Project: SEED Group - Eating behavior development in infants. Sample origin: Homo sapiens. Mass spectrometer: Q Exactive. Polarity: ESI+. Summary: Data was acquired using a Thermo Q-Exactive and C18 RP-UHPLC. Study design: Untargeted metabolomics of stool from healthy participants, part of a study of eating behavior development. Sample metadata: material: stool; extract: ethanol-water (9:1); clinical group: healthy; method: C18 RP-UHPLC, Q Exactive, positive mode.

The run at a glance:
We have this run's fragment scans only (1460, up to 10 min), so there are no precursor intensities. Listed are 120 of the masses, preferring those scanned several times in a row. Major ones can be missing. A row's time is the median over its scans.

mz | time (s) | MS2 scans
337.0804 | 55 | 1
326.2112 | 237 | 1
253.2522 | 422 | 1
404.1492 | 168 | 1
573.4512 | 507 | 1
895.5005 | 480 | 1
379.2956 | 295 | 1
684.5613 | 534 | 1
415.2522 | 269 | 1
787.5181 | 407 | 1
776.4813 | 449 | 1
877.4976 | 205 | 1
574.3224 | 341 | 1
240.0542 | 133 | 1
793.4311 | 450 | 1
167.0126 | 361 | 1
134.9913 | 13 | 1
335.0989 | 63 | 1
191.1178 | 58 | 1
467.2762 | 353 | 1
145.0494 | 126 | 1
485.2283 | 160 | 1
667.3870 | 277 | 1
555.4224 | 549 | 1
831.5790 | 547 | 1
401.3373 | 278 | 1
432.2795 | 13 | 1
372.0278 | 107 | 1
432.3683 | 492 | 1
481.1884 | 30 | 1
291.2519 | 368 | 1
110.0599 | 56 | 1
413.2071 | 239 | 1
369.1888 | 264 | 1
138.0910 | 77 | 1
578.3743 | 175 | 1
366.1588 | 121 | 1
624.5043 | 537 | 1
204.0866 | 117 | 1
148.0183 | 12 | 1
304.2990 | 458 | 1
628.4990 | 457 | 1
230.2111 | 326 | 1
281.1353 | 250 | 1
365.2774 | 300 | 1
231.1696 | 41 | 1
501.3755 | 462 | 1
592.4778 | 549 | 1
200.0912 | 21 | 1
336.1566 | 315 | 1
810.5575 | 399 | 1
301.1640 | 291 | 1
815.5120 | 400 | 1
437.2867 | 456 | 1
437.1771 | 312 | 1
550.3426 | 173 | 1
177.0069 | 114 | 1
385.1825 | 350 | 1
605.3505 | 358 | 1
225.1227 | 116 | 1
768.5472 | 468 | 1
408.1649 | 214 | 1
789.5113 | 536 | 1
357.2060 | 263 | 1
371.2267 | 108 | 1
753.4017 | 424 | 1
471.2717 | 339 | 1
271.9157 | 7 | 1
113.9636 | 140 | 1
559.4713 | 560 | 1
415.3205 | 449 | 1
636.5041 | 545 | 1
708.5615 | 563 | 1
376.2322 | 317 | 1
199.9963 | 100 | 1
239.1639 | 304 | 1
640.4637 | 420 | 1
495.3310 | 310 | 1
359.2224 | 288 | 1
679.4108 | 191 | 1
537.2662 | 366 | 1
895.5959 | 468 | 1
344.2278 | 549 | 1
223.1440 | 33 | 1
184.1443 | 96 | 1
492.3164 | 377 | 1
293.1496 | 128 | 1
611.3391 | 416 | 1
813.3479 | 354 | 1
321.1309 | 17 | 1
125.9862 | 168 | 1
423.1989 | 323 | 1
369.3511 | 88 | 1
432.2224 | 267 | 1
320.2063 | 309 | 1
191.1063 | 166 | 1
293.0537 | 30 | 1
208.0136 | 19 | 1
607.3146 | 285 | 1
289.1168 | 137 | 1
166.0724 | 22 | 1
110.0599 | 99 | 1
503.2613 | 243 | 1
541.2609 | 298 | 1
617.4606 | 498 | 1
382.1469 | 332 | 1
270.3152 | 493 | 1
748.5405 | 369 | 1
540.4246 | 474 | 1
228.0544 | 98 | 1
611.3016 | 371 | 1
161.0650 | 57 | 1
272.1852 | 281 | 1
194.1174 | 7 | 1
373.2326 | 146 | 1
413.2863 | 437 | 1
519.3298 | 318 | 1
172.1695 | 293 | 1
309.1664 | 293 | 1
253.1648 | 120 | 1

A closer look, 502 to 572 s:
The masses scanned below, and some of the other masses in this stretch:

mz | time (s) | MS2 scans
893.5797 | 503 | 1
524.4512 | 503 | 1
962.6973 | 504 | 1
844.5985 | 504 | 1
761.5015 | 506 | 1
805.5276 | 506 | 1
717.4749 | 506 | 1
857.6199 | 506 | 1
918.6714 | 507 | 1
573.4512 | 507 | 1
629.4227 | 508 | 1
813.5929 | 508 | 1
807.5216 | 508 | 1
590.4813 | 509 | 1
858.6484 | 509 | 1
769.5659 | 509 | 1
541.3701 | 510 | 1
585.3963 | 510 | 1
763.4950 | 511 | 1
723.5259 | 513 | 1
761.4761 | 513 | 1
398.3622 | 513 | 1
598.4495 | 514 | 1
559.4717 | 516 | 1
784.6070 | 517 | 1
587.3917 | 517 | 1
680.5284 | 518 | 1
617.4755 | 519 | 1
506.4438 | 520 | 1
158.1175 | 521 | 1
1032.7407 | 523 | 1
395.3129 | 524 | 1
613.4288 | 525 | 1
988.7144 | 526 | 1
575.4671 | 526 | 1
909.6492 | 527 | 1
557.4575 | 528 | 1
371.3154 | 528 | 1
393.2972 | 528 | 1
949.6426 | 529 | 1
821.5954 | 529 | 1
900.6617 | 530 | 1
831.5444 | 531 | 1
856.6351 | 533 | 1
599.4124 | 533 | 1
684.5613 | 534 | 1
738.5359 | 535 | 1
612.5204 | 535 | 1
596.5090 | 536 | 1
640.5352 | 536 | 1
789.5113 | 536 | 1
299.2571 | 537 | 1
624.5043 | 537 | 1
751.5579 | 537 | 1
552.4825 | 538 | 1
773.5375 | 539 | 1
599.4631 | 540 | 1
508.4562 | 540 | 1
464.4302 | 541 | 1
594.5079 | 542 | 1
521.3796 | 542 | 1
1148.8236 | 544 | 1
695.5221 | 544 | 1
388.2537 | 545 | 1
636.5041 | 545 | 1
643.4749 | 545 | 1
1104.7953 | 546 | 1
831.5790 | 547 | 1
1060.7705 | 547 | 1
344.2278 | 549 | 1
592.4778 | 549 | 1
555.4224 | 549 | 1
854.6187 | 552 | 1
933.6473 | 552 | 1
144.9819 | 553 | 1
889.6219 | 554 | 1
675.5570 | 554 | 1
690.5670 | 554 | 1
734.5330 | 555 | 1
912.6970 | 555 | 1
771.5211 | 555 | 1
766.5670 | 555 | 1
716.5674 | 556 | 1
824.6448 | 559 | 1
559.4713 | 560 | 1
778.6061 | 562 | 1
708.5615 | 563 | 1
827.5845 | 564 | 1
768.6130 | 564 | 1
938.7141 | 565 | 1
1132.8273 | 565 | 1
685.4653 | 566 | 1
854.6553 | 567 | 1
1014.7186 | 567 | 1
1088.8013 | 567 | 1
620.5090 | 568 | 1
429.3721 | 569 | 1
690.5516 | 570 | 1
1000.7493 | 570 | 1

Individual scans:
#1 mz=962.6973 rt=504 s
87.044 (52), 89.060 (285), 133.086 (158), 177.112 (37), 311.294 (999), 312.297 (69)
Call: Likely formula C48H96O17 ([M+NH4]+, ion C48H100NO17+).
Chance of each structure for C48H96O17 [M+NH4]+:
  CCCCCCCCCCCCCCCCCC(=O)OCCOCCOCCOCCOCCOCCOCCOCCOCCOCCOCCOCCOCCOCCOCCO (in silico), p=0.20
  something else, p=0.80

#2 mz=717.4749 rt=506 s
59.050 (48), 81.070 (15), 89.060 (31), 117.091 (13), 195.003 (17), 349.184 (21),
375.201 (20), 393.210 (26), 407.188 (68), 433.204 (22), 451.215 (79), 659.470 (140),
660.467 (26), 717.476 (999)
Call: Fragments: 451.215 C18H36NaO11+, 407.188 C16H32NaO10+, 89.060 C4H9O2+, 59.050 C3H7O+. Likely formula C36H70O12 ([M+Na]+, ion C36H70NaO12+).
Chance of each structure for C36H70O12 [M+Na]+:
  CCCCCCCCCCCCCCCCCC(=O)OCCOCCOCCOCCOCCOCCOCCOCCOCC(=O)O, p=0.43
  something else, p=0.57

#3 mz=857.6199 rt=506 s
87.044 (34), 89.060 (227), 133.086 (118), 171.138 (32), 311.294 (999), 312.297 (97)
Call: Fragment formulas: 311.294 C20H39O2+, 89.060 C4H9O2+. Ion formula probably C44H89O15+.

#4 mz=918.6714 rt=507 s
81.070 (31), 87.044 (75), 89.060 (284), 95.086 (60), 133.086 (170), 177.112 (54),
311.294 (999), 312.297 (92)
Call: [M+NH4]+ of C46H92O16; probably CCCCCCCCCCCCCCCCCC(=O)OCCOCCOCCOCCOCCOCCOCCOCCOCCOCCOCCOCCOCCOCCO or a near isomer. Likely class: Fatty Acyls.

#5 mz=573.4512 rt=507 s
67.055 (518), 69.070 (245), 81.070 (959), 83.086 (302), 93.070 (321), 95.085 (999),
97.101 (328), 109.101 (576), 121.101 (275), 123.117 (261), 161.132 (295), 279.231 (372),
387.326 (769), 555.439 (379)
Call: Ion formula probably C33H65O5S+. Another ion of the same compound would help confirm this.

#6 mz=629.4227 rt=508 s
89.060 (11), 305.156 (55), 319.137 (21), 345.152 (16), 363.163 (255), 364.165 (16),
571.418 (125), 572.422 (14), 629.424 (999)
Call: Tentatively CCCCCCCCCCCCCCCCCC(=O)OCCOCCOCCOCCOCCOCCOCC(=O)O or a related isomer (C32H62O10, [M+Na]+). Likely class: Carboxylic acids and derivatives.

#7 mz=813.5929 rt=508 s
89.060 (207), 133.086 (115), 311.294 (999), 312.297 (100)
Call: Assigned ions: 311.294 C20H39O2+, 89.060 C4H9O2+. Tentatively CCCCCCCCCCCCCCCCCC(=O)OCCOCCOCCOCCOCCOCCOCCOCCOCCOCCOCCOCCO or a related isomer (C42H84O14, [M+H]+). Likely class: Fatty Acyls.

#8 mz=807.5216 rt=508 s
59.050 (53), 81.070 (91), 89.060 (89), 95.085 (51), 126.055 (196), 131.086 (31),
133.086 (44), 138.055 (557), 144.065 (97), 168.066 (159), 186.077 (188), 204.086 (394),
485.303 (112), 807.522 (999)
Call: By mass alone: 168.066 C8H10NO3+, 144.065 C6H10NO3+, 138.055 C7H8NO2+, 126.055 C6H8NO2+, 81.070 C6H9+. Formula: undetermined. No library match.

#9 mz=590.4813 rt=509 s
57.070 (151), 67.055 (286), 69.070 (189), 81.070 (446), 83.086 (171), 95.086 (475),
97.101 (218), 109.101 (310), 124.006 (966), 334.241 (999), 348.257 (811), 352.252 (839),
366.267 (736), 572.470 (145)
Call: Level 3: C33H67NO5S | [M+H]+ | CCCCCCCCCCCCCCCC(O)C(CS(=O)(=O)O)NC(=O)CCCCCCCCCCCCCC or isomer Branching and double-bond position are not determined by this spectrum.

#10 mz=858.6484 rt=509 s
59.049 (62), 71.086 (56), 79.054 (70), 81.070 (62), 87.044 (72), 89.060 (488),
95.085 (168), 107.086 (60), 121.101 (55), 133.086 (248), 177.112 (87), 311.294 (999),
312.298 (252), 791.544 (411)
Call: Ion formula probably C44H92NO14+. A better scan would help confirm this.

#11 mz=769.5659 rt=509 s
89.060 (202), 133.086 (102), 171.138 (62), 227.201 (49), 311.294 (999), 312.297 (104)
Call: Tentatively CCCCCCCCCCCCCCCCCC(=O)OCCOCCOCCOCCOCCOCCOCCOCCOCCOCCOCCO or a related isomer (C40H80O13, [M+H]+).

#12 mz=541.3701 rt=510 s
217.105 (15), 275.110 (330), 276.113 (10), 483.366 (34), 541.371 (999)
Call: [M+Na]+ of C28H54O8; probably CCCCCCCCCCCCCCCCCC(=O)OCCOCCOCCOCCOCC(=O)O or a near isomer. Likely class: Carboxylic acids and derivatives.

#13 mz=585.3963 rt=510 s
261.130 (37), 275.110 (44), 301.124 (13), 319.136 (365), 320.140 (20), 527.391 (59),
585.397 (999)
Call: Assigned ions: 527.391 C28H56NaO7+, 319.136 C12H24NaO8+, 275.110 C10H20NaO7+, 261.130 C10H22NaO6+. [M+Na]+ of C30H58O9; probably CCCCCCCCCCCCCCCCCC(=O)OCCOCCOCCOCCOCCOCC(=O)O or a near isomer. Likely class: Carboxylic acids and derivatives.

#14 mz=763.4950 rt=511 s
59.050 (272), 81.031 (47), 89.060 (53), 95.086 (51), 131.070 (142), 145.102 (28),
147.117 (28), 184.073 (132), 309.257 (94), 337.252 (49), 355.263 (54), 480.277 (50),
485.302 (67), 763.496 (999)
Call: By mass alone: 145.102 C11H13+, 131.070 C6H11O3+, 95.086 C7H11+, 89.060 C4H9O2+, 59.050 C3H7O+. Often a marker: 89.060 (polyethylene glycol unit); isomers are possible. Formula: undetermined. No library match.

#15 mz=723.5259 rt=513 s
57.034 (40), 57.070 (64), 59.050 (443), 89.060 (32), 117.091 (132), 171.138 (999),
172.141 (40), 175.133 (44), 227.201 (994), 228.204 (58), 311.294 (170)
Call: Ion formula probably C38H75O12+. Another ion of the same compound would help confirm this.

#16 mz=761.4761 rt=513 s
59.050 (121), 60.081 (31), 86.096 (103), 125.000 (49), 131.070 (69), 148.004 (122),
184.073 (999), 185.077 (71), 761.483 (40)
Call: By mass alone: 86.096 C5H12N+, 59.050 C3H7O+. Formula: undetermined. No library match.

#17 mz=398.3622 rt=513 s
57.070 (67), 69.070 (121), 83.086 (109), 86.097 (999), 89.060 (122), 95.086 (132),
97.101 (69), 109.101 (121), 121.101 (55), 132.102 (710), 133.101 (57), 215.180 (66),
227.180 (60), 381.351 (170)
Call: C24H47NO3, [M+H]+: CCCCCCCCCCCCCCCCCC(=O)NC(CC(C)C)C(=O)O or an isomer (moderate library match). Chain isomers are possible.

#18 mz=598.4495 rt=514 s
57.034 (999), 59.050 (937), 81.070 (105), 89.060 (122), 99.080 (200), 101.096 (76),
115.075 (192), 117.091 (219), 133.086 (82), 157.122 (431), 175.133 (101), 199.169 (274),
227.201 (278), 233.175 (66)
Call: Likely formula C30H60O10 ([M+NH4]+, ion C30H64NO10+).
Chance of each structure for C30H60O10 [M+NH4]+:
  C=CCOCC(C)OCC(C)OCC(C)OCC(C)OCC(C)OCC(C)OCC(C)OCC(C)OCC(C)O (in silico), p=0.07
  C=CCOC(C)COC(C)COC(C)COC(C)COC(C)COC(C)COC(C)COC(C)COC(C)CO (in silico), p=0.04
  something else, p=0.89

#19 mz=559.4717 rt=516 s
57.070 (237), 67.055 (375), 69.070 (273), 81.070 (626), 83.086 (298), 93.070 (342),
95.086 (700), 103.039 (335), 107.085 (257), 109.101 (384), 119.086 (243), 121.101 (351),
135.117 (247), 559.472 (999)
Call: Ion formula probably C36H63O4+.

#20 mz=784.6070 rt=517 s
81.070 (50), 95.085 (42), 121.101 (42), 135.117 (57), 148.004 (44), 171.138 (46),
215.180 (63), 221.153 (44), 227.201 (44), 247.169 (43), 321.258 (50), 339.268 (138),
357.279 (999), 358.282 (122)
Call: Peaks explained: 357.279 C24H37O2+, 339.268 C24H35O+, 215.180 C16H23+. Ion formula probably C48H82NO7+.
Chance of each structure for C48H78O7 [M+NH4]+:
  CC(CCC(=O)O)C1CCC2C3C(O)CC4CC(OC(=O)CCC(C)C5CCC6C7CCC8CC(O)CCC8(C)C7CC(O)C56C)CCC4(C)C3CCC12C, p=0.15
  CC(CCC(=O)OC1CCC2(C)C(C1)CC(O)C1C2CCC2(C)C(C(C)CCC(=O)O)CCC12)C1CCC2C3C(O)CC4CC(O)CCC4(C)C3CCC12C, p=0.12
  CC(CCC(=O)OC(=O)CCC(C)C1CCC2C3C(O)CC4CC(O)CCC4(C)C3CCC12C)C1CCC2C3C(O)CC4CC(O)CCC4(C)C3CCC12C, p=0.03
  something else, p=0.70

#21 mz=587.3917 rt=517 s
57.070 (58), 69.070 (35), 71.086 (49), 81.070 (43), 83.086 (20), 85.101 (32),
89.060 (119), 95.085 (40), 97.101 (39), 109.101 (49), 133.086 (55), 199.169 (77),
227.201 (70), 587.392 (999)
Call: By mass alone: 109.101 C8H13+, 89.060 C4H9O2+, 81.070 C6H9+, 71.086 C5H11+, 57.070 C4H9+. Often a marker: 89.060 (polyethylene glycol unit); isomers are possible. Ranked ion formulas (unconfirmed): C35H55O7+, score 0.23; C33H56NaO7+, score 0.13. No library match.

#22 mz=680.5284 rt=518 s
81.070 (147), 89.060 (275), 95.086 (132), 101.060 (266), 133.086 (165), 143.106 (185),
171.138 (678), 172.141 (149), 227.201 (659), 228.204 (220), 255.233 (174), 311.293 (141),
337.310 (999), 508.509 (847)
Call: Ion formula probably C36H74NO10+. A better scan would help confirm this.

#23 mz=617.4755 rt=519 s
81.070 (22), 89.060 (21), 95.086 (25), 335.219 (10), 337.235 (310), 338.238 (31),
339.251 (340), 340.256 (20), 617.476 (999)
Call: Fragment formulas: 339.251 C18H36NaO4+, 337.235 C18H34NaO4+. Ion formula probably C36H66NaO6+.

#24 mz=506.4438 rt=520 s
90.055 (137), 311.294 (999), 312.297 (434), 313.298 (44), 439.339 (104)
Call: Ion formula probably C28H60NO6+. Some main peaks are unassigned, so the spectrum may be mixed.

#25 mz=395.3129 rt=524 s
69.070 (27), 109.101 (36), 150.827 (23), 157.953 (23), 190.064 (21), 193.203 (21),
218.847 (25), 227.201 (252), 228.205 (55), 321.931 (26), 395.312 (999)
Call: [M+Na]+ of C22H44O4; probably 2-(2-hydroxyethoxy)ethyl octadecanoate, CCCCCCCCCCCCCCCCCC(=O)OCCOCCO or a near isomer. Likely class: Fatty Acyls. Another ion of the same compound would help confirm this.

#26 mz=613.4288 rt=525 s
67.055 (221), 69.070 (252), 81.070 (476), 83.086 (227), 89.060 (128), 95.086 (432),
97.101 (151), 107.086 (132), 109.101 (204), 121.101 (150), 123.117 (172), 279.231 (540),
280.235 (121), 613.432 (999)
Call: Tentatively CCCCCCCCCCCC(=O)OCCOCCOCCOCCOCCOCCOC(=O)CCCCCCC or a related isomer (C32H62O9, [M+Na]+). Another ion of the same compound would help confirm this.

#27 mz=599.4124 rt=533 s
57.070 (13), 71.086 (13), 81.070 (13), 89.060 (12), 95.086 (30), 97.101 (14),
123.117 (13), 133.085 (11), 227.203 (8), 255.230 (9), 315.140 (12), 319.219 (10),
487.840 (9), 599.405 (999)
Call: By mass alone: 123.117 C9H15+, 97.101 C7H13+, 95.086 C7H11+, 81.070 C6H9+, 57.070 C4H9+. Formula: undetermined. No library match.

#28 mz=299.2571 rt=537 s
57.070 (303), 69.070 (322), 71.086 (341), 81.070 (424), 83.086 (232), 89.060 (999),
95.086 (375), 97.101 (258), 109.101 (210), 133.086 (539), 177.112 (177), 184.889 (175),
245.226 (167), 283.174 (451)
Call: Losses from the precursor: 3 H2O to 245.226. Likely formula C18H34O3 ([M+H]+, ion C18H35O3+).

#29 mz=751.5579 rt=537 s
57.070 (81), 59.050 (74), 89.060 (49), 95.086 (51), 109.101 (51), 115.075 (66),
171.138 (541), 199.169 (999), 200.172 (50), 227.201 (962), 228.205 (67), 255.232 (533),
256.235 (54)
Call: By mass alone: 115.075 C6H11O2+, 109.101 C8H13+, 95.086 C7H11+, 59.050 C3H7O+, 57.070 C4H9+. Ranked ion formulas (unconfirmed): C40H79O12+, score 0.20; C41H75N4O8+, score 0.11. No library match.

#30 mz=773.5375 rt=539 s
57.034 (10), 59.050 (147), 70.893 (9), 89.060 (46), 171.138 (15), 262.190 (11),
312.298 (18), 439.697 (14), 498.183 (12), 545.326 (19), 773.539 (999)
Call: Tentatively CCCCCCCCCCCC(=O)OCCOCCOCCOCCOCCOCCOCCOCCOCCOC(=O)CCCCCCCCC or a related isomer (C40H78O12, [M+Na]+). Likely class: Glycerolipids. Another ion of the same compound would help confirm this.

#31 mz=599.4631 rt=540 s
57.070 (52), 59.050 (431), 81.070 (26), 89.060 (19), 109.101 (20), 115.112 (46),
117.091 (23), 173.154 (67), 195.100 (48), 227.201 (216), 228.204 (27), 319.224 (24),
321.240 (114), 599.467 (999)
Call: Ion formula probably C36H64NaO5+.

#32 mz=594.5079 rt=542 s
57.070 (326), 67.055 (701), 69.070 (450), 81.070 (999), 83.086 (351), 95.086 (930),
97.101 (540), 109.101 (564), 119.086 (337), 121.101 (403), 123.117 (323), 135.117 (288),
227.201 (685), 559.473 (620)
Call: Losses from the precursor: H2O + NH3 to 559.473. Likely formula C36H64O5 ([M+NH4]+, ion C36H68NO5+).

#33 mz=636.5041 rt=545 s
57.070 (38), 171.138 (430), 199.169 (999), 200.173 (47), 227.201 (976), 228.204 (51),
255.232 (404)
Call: Peaks explained: 255.232 C16H31O2+, 227.201 C14H27O2+, 199.169 C12H23O2+, 171.138 C10H19O2+. [M+NH4]+ of C34H66O9; probably CCCCCCCCCCCC(=O)OCCOCCOCCOCCOCCOCCOC(=O)CCCCCCCCC or a near isomer.

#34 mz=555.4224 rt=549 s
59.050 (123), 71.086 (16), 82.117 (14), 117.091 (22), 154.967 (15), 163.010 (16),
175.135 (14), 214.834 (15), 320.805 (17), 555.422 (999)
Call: Likely formula C30H60O7 ([M+Na]+, ion C30H60NaO7+). Another ion of the same compound would help confirm this.

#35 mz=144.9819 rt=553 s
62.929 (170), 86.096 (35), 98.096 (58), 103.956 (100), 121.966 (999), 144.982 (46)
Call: Reads as inorganic or metal-containing ion.

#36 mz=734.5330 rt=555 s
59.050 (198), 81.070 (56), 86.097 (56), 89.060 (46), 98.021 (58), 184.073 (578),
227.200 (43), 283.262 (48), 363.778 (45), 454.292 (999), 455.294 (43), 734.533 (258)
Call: By mass alone: 86.097 C5H12N+, 81.070 C6H9+, 59.050 C3H7O+. Formula: undetermined. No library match.

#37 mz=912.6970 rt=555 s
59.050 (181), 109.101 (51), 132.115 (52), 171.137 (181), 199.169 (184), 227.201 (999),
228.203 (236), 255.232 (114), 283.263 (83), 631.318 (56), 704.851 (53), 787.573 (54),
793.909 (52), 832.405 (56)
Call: By mass alone: 109.101 C8H13+, 59.050 C3H7O+. Formula: undetermined. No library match.

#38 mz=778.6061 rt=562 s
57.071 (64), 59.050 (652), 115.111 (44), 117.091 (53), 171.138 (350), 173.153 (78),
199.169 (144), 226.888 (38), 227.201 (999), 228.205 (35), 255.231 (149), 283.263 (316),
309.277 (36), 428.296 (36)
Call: By mass alone: 171.138 C10H19O2+, 117.091 C6H13O2+, 59.050 C3H7O+, 57.071 C4H9+. Formula: undetermined. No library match.

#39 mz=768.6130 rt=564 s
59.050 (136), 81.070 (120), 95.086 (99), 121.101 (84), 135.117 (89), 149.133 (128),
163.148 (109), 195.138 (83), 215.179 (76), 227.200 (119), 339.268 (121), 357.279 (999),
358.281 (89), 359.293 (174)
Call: Tentatively CC(CCC(=O)O)C1CCC2C3CCC4CC(OC(=O)CCC(C)C5CCC6C7C(O)CC8CC(O)CCC8(C)C7CCC56C)CCC4(C)C3CCC12C or a related isomer (C48H78O6, [M+NH4]+). Likely class: Steroids and steroid derivatives.
Chance of each structure for C48H78O6 [M+NH4]+:
  CC(CCC(=O)O)C1CCC2C3CCC4CC(OC(=O)CCC(C)C5CCC6C7C(O)CC8CC(O)CCC8(C)C7CCC56C)CCC4(C)C3CCC12C, p=0.06
  CC(CCC(=O)O)C1CCC2C3CCC4CC(OC(=O)CCC(C)C5CCC6C7CC(O)C8CC(O)CCC8(C)C7CCC56C)CCC4(C)C3CCC12C, p=0.05
  CC(CCC(=O)OC1CCC2(C)C(C1)CC(O)C1C2CCC2(C)C(C(C)CCC(=O)O)CCC12)C1CCC2C3C(O)CC4CCCCC4(C)C3CCC12C, p=0.04
  something else, p=0.85

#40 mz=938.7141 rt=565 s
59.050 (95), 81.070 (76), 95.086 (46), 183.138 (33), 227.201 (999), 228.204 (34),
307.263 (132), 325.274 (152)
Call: By mass alone: 81.070 C6H9+, 59.050 C3H7O+. Formula: undetermined. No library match.

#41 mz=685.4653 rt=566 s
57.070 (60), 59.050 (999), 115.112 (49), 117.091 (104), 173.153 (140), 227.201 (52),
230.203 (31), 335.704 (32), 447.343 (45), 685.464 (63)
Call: Ion formula probably C36H70KO9+. Another ion of the same compound would help confirm this.

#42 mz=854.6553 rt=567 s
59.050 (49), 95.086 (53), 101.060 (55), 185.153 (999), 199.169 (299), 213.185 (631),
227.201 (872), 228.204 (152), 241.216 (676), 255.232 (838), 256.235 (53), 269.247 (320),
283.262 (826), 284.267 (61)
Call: By mass alone: 101.060 C5H9O2+, 95.086 C7H11+. Formula: undetermined. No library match.

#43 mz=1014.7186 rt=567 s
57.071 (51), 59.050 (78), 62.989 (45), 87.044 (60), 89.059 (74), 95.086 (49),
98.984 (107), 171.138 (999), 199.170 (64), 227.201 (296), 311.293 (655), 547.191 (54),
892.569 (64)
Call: By mass alone: 89.059 C4H9O2+, 87.044 C4H7O2+, 59.050 C3H7O+, 57.071 C4H9+. Formula: undetermined. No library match.

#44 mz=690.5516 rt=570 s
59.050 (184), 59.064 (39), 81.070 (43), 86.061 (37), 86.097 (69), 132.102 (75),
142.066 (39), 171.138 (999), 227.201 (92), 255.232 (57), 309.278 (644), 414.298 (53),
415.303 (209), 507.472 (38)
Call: Ranked ion formulas (unconfirmed): C38H76NO9+, score 0.83. Top candidate: [M+H]+ of C38H75NO9. If C38H76NO9+: assigned ions: 415.303 C23H43O6+, 309.278 C20H37O2+, 171.138 C10H19O2+. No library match.

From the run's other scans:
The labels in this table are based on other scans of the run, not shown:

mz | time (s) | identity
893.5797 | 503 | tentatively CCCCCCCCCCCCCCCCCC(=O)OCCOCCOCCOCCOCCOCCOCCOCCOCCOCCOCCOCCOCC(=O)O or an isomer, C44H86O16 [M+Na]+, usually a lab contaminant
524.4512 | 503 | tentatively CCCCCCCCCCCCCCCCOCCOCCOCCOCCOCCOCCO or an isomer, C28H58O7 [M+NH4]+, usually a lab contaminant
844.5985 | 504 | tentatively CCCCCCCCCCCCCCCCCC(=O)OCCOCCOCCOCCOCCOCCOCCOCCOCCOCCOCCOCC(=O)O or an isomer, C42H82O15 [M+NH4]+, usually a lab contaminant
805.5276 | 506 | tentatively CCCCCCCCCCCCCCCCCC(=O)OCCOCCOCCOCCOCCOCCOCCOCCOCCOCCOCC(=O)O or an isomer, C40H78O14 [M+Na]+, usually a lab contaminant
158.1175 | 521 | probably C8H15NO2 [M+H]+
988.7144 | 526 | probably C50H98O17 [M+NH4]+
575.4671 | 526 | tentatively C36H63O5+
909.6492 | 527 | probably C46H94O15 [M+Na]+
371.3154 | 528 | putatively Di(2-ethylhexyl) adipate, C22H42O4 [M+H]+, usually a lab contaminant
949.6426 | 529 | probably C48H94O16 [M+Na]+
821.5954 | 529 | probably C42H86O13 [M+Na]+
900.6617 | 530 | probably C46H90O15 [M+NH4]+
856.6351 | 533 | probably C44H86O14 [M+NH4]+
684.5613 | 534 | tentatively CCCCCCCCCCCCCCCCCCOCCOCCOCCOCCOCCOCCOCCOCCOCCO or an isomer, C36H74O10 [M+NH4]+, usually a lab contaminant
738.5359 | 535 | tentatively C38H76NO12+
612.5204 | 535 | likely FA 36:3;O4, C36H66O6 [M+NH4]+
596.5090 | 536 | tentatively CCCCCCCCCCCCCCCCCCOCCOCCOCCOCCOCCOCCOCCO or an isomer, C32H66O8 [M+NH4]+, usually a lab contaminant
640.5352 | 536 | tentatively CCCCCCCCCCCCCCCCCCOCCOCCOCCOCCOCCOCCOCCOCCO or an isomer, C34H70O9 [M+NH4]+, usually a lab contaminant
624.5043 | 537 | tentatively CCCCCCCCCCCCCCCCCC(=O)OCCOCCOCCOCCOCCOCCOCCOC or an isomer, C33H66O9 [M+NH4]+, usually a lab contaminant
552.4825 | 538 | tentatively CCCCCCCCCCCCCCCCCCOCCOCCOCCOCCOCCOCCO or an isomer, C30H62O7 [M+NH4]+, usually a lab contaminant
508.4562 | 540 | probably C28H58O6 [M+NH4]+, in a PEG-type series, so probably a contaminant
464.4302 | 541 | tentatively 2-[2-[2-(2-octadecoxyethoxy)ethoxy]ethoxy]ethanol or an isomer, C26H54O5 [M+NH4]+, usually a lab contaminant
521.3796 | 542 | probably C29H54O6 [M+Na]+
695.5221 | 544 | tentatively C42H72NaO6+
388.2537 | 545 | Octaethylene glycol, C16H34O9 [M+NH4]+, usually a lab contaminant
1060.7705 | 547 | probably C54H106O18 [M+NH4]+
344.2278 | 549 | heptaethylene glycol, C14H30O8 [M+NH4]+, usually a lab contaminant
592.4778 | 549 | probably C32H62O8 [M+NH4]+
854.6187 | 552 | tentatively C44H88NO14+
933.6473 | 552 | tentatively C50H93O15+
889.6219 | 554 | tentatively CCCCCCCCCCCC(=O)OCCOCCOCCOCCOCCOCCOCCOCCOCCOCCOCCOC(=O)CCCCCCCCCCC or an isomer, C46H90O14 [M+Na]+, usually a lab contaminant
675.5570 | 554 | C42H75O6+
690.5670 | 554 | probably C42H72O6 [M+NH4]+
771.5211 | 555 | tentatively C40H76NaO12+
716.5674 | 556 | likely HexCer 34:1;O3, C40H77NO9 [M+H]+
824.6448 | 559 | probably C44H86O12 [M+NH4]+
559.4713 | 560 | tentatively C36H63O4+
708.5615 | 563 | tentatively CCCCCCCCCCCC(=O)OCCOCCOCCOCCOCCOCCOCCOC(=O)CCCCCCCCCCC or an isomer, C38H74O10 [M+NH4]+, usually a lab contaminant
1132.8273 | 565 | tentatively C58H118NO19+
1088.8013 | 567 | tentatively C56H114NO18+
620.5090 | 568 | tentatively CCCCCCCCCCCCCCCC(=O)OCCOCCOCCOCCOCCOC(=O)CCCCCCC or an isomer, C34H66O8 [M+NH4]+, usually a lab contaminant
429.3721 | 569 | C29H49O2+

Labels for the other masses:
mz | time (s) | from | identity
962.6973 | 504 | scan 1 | probably C48H96O17 [M+NH4]+
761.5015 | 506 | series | probably an ethoxylated polymer, in a series 44.026 Da apart in neutral mass
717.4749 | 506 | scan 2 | probably C36H70O12 [M+Na]+, in a PEG-type series, so probably a contaminant
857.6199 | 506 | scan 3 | tentatively C44H89O15+
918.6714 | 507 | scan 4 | likely CCCCCCCCCCCCCCCCCC(=O)OCCOCCOCCOCCOCCOCCOCCOCCOCCOCCOCCOCCOCCOCCO or an isomer, C46H92O16 [M+NH4]+, usually a lab contaminant
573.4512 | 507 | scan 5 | tentatively C33H65O5S+
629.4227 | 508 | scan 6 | tentatively CCCCCCCCCCCCCCCCCC(=O)OCCOCCOCCOCCOCCOCCOCC(=O)O or an isomer, C32H62O10 [M+Na]+, usually a lab contaminant
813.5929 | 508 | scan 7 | tentatively CCCCCCCCCCCCCCCCCC(=O)OCCOCCOCCOCCOCCOCCOCCOCCOCCOCCOCCOCCO or an isomer, C42H84O14 [M+H]+, usually a lab contaminant
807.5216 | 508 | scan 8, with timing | probably [M+K]+ of the molecule that gives 769.5659 (C40H80O13), usually a lab contaminant
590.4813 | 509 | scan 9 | tentatively CCCCCCCCCCCCCCCC(O)C(CS(=O)(=O)O)NC(=O)CCCCCCCCCCCCCC or an isomer, C33H67NO5S [M+H]+
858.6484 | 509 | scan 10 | tentatively C44H92NO14+
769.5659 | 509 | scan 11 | tentatively CCCCCCCCCCCCCCCCCC(=O)OCCOCCOCCOCCOCCOCCOCCOCCOCCOCCOCCO or an isomer, C40H80O13 [M+H]+, usually a lab contaminant
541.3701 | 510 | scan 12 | likely CCCCCCCCCCCCCCCCCC(=O)OCCOCCOCCOCCOCC(=O)O or an isomer, C28H54O8 [M+Na]+, usually a lab contaminant
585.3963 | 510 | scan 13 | likely CCCCCCCCCCCCCCCCCC(=O)OCCOCCOCCOCCOCCOCC(=O)O or an isomer, C30H58O9 [M+Na]+, usually a lab contaminant
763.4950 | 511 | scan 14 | unknown
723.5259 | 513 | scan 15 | tentatively C38H75O12+
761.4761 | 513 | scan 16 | unknown
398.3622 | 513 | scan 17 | tentatively CCCCCCCCCCCCCCCCCC(=O)NC(CC(C)C)C(=O)O or an isomer, C24H47NO3 [M+H]+
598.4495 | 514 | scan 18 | probably C30H60O10 [M+NH4]+
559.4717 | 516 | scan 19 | tentatively C36H63O4+
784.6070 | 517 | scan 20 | tentatively C48H82NO7+
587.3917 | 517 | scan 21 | unknown
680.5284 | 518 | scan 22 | tentatively C36H74NO10+
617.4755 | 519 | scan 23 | tentatively C36H66NaO6+
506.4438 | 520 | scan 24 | tentatively C28H60NO6+ (the spectrum may be mixed)
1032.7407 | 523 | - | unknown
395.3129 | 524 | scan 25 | likely 2-(2-hydroxyethoxy)ethyl octadecanoate or an isomer, C22H44O4 [M+Na]+, usually a lab contaminant
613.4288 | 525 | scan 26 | tentatively CCCCCCCCCCCC(=O)OCCOCCOCCOCCOCCOCCOC(=O)CCCCCCC or an isomer, C32H62O9 [M+Na]+, usually a lab contaminant
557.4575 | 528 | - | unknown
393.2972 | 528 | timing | probably [M+Na]+ of the molecule that gives 371.3154 (putatively Di(2-ethylhexyl) adipate), usually a lab contaminant
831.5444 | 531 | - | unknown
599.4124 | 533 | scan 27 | unknown
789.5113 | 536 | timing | probably [M+K]+ of the molecule that gives 773.5375 (C40H78O12), usually a lab contaminant
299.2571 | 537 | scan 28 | probably C18H34O3 [M+H]+
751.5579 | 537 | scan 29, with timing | probably [M+H]+ of the molecule that gives 773.5375 (C40H78O12), usually a lab contaminant
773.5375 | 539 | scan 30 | tentatively CCCCCCCCCCCC(=O)OCCOCCOCCOCCOCCOCCOCCOCCOCCOC(=O)CCCCCCCCC or an isomer, C40H78O12 [M+Na]+, usually a lab contaminant
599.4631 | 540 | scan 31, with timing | probably [M+Na]+ of the molecule that gives 594.5079 (C36H64O5)
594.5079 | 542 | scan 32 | probably C36H64O5 [M+NH4]+
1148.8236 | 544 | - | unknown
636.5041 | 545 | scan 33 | likely CCCCCCCCCCCC(=O)OCCOCCOCCOCCOCCOCCOC(=O)CCCCCCCCC or an isomer, C34H66O9 [M+NH4]+, usually a lab contaminant
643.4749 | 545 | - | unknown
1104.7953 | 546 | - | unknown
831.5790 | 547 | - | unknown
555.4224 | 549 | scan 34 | probably C30H60O7 [M+Na]+
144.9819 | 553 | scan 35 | probably an inorganic or metal-containing ion
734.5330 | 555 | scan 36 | unknown
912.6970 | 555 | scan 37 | unknown
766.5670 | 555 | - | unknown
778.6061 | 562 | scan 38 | unknown
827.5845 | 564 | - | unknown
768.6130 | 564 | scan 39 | tentatively CC(CCC(=O)O)C1CCC2C3CCC4CC(OC(=O)CCC(C)C5CCC6C7C(O)CC8CC(O)CCC8(C)C7CCC56C)CCC4(C)C3CCC12C or an isomer, C48H78O6 [M+NH4]+
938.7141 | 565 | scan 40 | unknown
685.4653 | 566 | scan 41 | tentatively C36H70KO9+
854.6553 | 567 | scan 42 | unknown
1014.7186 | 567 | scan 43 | unknown
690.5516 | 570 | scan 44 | unknown
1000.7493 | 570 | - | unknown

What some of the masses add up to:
- At 509 s, 2 masses probably come from one molecule, tentatively CCCCCCCCCCCCCCCCCC(=O)OCCOCCOCCOCCOCCOCCOCCOCCOCCOCCOCCO or an isomer (C40H80O13), usually a lab contaminant: 769.5659 [M+H]+ and 807.5216 [M+K]+.
- At 528 s, 2 masses probably come from one molecule, putatively Di(2-ethylhexyl) adipate (C22H42O4), usually a lab contaminant: 371.3154 [M+H]+ and 393.2972 [M+Na]+.
- At 539 s, 3 masses probably come from one molecule, tentatively CCCCCCCCCCCC(=O)OCCOCCOCCOCCOCCOCCOCCOCCOCCOC(=O)CCCCCCCCC or an isomer (C40H78O12), usually a lab contaminant: 773.5375 [M+Na]+, 751.5579 [M+H]+ and 789.5113 [M+K]+.
- At 542 s, 2 masses probably come from one molecule, C36H64O5: 594.5079 [M+NH4]+ and 599.4631 [M+Na]+.